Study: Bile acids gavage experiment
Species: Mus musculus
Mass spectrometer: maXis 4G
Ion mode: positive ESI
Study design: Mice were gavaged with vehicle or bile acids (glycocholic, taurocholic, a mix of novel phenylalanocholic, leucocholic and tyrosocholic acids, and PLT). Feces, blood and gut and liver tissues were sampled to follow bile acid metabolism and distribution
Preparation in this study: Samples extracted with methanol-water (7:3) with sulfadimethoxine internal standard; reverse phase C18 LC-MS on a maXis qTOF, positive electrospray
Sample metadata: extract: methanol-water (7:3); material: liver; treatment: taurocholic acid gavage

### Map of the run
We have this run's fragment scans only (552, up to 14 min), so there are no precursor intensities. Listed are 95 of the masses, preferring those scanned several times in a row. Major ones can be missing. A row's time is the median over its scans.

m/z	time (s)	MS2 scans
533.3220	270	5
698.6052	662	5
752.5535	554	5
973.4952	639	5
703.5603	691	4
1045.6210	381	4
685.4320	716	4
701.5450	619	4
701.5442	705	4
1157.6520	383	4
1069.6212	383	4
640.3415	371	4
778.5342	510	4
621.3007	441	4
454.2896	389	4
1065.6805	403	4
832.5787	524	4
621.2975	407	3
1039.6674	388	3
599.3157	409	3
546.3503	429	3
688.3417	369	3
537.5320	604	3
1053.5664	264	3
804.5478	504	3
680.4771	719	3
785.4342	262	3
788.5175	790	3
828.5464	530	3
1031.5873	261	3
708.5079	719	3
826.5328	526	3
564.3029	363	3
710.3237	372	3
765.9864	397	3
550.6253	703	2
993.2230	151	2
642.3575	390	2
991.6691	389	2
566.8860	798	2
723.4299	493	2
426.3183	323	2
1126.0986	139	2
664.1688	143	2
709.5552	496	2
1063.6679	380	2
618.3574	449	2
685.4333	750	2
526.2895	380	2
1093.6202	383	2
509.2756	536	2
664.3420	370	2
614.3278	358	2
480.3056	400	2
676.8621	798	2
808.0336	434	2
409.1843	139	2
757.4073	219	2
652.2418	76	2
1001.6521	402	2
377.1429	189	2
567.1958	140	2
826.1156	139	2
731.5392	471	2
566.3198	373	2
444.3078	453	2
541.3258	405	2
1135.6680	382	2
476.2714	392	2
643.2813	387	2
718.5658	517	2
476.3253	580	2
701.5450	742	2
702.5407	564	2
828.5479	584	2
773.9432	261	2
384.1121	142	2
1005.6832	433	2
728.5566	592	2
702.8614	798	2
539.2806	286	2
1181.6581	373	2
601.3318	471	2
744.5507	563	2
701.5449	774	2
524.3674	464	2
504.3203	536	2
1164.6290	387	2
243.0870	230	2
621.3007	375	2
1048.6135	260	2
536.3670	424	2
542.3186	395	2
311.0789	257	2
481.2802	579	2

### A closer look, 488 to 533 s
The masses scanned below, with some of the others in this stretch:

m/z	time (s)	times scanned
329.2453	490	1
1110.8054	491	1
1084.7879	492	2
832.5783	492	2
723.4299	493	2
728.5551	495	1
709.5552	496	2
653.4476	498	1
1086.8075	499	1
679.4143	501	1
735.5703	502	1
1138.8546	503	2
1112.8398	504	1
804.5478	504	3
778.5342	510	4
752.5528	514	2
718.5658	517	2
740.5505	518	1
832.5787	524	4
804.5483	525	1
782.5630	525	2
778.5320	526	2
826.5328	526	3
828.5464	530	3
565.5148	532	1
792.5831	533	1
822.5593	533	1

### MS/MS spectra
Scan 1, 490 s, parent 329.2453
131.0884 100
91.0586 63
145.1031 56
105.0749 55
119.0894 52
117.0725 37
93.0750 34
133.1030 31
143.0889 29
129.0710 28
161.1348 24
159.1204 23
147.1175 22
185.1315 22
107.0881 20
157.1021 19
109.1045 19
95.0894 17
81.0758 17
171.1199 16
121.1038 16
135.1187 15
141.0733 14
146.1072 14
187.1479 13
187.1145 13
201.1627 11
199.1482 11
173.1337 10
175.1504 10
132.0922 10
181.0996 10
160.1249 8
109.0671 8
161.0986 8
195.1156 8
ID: Ion formula C22H33O2+; adduct and structure open. A better scan would help confirm this. Much of the strong signal is not assigned to this ion.

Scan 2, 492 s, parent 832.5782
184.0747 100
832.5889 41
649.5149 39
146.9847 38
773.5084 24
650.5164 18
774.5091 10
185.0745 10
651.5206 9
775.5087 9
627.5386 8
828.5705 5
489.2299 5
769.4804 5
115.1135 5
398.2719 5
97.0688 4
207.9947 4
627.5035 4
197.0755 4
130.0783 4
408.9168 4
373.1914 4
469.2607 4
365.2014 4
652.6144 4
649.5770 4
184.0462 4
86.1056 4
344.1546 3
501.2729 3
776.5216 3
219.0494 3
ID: Best ion formula, uncertain: C46H84NNaO8P+. Confidence 0.61.
Assigned peaks:
- 146.9847 C4H4O4P+
- 373.1914 C20H31NaO3P+
- 773.5084 C43H75NaO8P+
- 832.5889 C46H84NNaO8P+ (precursor)

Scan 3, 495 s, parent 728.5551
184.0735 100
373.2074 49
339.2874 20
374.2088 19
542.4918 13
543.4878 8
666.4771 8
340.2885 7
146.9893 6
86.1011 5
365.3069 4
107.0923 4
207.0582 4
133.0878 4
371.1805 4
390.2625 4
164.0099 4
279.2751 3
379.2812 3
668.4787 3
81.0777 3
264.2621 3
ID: Best ion formula, uncertain: C41H79NO7P+. Confidence 0.66.
Assigned peaks:
- 184.0735 C5H15NO4P+
- 365.3069 C23H41O3+

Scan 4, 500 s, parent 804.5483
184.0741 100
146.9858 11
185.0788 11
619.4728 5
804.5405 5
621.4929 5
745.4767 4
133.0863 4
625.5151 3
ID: Probably PC 38:7, C46H78NO8P, as [M+H]+. Confidence 0.90.
Assigned peaks:
- 184.0741 C5H15NO4P+

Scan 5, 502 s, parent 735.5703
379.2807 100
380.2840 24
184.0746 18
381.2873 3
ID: Best ion formula, uncertain: C42H80NaO8+. A better scan would help confirm this.

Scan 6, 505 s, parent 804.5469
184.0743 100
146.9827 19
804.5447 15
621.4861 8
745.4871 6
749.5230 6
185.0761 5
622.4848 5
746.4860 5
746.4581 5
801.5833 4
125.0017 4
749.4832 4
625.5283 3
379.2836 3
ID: Ion C46H79NO8P+, likely [M+H]+ of C46H78NO8P; structure open. Confidence 0.89. Class: Glycerophospholipids. A better scan would help confirm this.
Assigned peaks:
- 184.0743 C5H15NO4P+
- 621.4861 C34H70O7P+

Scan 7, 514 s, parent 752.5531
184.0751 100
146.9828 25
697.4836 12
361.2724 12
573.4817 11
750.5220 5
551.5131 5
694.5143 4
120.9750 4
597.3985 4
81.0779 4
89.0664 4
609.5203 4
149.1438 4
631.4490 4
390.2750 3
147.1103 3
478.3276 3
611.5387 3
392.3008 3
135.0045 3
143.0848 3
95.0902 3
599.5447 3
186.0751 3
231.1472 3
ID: Ion formula C43H79NO7P+; adduct and structure open. A better scan would help confirm this.

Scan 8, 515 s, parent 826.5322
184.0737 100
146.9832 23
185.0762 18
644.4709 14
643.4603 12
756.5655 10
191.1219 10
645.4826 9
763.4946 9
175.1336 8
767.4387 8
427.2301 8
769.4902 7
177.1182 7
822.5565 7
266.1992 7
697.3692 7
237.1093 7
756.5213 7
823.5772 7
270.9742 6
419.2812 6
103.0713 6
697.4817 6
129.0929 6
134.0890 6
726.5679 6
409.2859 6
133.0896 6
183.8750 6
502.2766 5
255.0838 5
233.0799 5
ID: Best ion formula, uncertain: C48H77NO8P+. Confidence 0.78.
Assigned peaks:
- 175.1336 C9H19O3+
- 184.0737 C5H15NO4P+
- 233.0799 C6H18O7P+
- 409.2859 C24H42O3P+
- 419.2812 C25H39O5+
- 644.4709 C42H62NO4+

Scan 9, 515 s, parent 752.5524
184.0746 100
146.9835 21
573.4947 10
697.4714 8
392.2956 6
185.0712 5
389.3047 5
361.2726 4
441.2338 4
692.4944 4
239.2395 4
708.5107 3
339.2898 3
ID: Ion formula C43H79NO7P+; adduct and structure open. Confidence 0.93. Class: Glycerophospholipids.
Assigned peaks:
- 184.0746 C5H15NO4P+
- 389.3047 C25H41O3+
- 392.2956 C27H38NO+
- 573.4947 C40H63NO+•

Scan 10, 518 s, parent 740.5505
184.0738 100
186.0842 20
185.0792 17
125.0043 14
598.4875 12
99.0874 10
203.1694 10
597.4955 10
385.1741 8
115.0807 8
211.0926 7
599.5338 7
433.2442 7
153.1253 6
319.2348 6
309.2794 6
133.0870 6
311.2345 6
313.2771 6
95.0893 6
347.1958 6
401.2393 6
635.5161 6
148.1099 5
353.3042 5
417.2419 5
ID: Ion formula C40H80NNaO7P+; adduct and structure open. Confidence 0.98. Class: Glycerophospholipids. Another ion of the same compound would help confirm this.
Assigned peaks:
- 148.1099 C8H15NNa+
- 153.1253 C8H18NaO+
- 309.2794 C20H37O2+
- 347.1958 C15H33NaO5P+
- 417.2419 C21H38O6P+

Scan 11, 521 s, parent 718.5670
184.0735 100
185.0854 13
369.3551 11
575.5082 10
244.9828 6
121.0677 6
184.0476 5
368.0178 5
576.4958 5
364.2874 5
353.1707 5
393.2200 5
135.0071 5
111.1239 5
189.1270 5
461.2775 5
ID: Level 3: PC O-32:1 | C40H80NO7P | [M+H]+.
Assigned peaks:
- 184.0735 C5H15NO4P+
- 189.1270 C13H17O+
- 364.2874 C22H38NO3+
- 393.2200 C22H34O4P+

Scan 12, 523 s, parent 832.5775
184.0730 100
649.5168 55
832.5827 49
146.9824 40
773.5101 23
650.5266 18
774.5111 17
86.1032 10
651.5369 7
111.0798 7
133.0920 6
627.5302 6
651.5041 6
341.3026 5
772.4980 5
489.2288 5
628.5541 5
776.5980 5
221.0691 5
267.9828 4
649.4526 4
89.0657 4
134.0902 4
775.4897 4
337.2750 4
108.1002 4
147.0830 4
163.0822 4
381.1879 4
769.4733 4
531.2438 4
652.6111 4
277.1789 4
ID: Best ion formula, uncertain: C46H84NNaO8P+. Confidence 0.61.
Assigned peaks:
- 111.0798 C7H11O+
- 146.9824 C2H5NaO4P+
- 337.2750 C21H37O3+
- 773.5101 C43H75NaO8P+
- 832.5827 C46H84NNaO8P+ (precursor)

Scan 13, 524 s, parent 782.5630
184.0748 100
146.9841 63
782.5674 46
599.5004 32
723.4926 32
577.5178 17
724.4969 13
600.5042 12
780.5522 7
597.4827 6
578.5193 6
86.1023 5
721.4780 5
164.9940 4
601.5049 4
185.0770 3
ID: Ion formula C42H82NNaO8P+; adduct and structure open. Confidence 1.00.
Assigned peaks:
- 146.9841 C4H4O4P+
- 599.5004 C37H68NaO4+
- 723.4926 C39H73NaO8P+
- 782.5674 C42H82NNaO8P+ (precursor)

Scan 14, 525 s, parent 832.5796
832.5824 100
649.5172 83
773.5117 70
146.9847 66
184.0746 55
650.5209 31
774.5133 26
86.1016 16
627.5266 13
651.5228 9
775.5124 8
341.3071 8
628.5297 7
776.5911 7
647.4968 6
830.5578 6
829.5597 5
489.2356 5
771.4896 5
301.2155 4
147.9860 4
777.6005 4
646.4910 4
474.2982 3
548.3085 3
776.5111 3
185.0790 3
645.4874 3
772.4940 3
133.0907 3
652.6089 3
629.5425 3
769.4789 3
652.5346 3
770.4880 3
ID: Best ion formula, uncertain: C46H84NNaO8P+. Confidence 0.61.
Assigned peaks:
- 146.9847 C4H4O4P+
- 341.3071 C21H41O3+
- 773.5117 C43H75NaO8P+
- 776.5911 C44H84NNaO6P+
- 832.5824 C46H84NNaO8P+ (precursor)

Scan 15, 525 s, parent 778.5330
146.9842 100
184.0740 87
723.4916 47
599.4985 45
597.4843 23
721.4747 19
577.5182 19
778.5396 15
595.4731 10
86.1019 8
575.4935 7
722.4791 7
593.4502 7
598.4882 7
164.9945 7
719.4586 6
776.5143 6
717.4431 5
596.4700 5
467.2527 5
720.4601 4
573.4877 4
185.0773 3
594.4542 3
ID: Best ion formula, uncertain: C42H78NNaO8P+. Confidence 0.59.
Assigned peaks:
- 146.9842 C4H4O4P+
- 778.5396 C42H78NNaO8P+ (precursor)

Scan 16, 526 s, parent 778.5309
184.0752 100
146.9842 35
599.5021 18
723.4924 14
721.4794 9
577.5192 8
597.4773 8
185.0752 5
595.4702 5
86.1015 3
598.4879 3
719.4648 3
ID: Ion formula C44H77NO8P+; adduct and structure open.

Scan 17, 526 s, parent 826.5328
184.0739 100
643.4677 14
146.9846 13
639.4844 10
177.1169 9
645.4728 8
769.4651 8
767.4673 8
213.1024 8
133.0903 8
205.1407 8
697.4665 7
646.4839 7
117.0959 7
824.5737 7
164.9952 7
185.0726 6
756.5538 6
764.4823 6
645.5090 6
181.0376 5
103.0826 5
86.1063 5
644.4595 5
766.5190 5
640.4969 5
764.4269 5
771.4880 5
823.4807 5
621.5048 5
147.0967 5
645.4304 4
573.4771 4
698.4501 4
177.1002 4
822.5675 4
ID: Ion C48H77NO8P+, likely [M+H]+ of C48H76NO8P; structure open. Confidence 0.71.
Assigned peaks:
- 146.9846 C4H4O4P+
- 164.9952 C4H6O5P+
- 184.0739 C5H15NO4P+
- 640.4969 C40H66NO5+
- 766.5190 C46H73NO6P+
- 767.4673 C45H68O8P+

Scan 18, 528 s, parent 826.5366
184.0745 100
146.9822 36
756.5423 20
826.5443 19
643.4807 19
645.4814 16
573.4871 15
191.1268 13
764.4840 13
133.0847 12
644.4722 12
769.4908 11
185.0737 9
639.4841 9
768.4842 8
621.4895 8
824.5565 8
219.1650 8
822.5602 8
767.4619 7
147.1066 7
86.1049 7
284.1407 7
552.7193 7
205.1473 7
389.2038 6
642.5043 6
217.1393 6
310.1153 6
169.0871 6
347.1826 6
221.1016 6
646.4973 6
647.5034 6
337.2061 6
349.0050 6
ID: Best ion formula, uncertain: C48H77NO8P+. A better scan would help confirm this. Confidence 0.78.
Assigned peaks:
- 169.0871 C9H13O3+
- 184.0745 C5H15NO4P+
- 284.1407 C14H23NO3P+
- 347.1826 C13H32O8P+
- 573.4871 C37H65O4+
- 826.5443 C48H77NO8P+ (precursor)

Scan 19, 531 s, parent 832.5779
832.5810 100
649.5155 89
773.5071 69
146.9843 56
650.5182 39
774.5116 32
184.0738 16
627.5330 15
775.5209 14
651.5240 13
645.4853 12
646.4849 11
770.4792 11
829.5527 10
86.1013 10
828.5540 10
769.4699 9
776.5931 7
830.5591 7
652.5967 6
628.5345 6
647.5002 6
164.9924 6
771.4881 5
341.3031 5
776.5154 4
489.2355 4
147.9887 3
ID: Best ion formula, uncertain: C46H84NNaO8P+. Confidence 0.61. Class: Glycerophospholipids.
Assigned peaks:
- 146.9843 C4H4O4P+
- 164.9924 C2H7NaO5P+
- 627.5330 C39H72NaO4+
- 646.4849 C35H69NO7P+
- 776.5931 C44H84NNaO6P+
- 832.5810 C46H84NNaO8P+ (precursor)

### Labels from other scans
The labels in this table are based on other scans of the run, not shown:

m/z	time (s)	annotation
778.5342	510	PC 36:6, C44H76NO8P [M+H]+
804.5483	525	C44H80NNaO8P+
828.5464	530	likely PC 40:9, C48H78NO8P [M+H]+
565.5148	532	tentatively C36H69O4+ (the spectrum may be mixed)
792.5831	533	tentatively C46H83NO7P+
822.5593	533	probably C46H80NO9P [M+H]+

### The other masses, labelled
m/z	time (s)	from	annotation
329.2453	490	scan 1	probably C22H33O2+ (the spectrum may be mixed)
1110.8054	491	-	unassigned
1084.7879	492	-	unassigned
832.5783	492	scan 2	tentatively C46H84NNaO8P+
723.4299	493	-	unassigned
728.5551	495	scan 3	tentatively C41H79NO7P+
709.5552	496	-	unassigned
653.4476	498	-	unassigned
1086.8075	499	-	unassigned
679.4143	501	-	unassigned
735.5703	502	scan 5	tentatively C42H80NaO8+
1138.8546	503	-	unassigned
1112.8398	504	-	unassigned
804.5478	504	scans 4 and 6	likely PC 38:7, C46H78NO8P [M+H]+
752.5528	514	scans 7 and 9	probably C43H79NO7P+
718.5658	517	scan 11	PC O-32:1, C40H80NO7P [M+H]+
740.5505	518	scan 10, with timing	probably [M+Na]+ of the molecule that gives 718.5658 (PC O-32:1)
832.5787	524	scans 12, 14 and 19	tentatively C46H84NNaO8P+
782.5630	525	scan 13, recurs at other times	C42H82NNaO8P+ (perhaps background, or a peak's tail)
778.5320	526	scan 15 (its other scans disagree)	tentatively C42H78NNaO8P+
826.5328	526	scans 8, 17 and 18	probably C48H76NO8P [M+H]+

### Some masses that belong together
- At 517 s, 2 masses probably come from one molecule, PC O-32:1 (C40H80NO7P): 718.5658 [M+H]+ and 740.5505 [M+Na]+.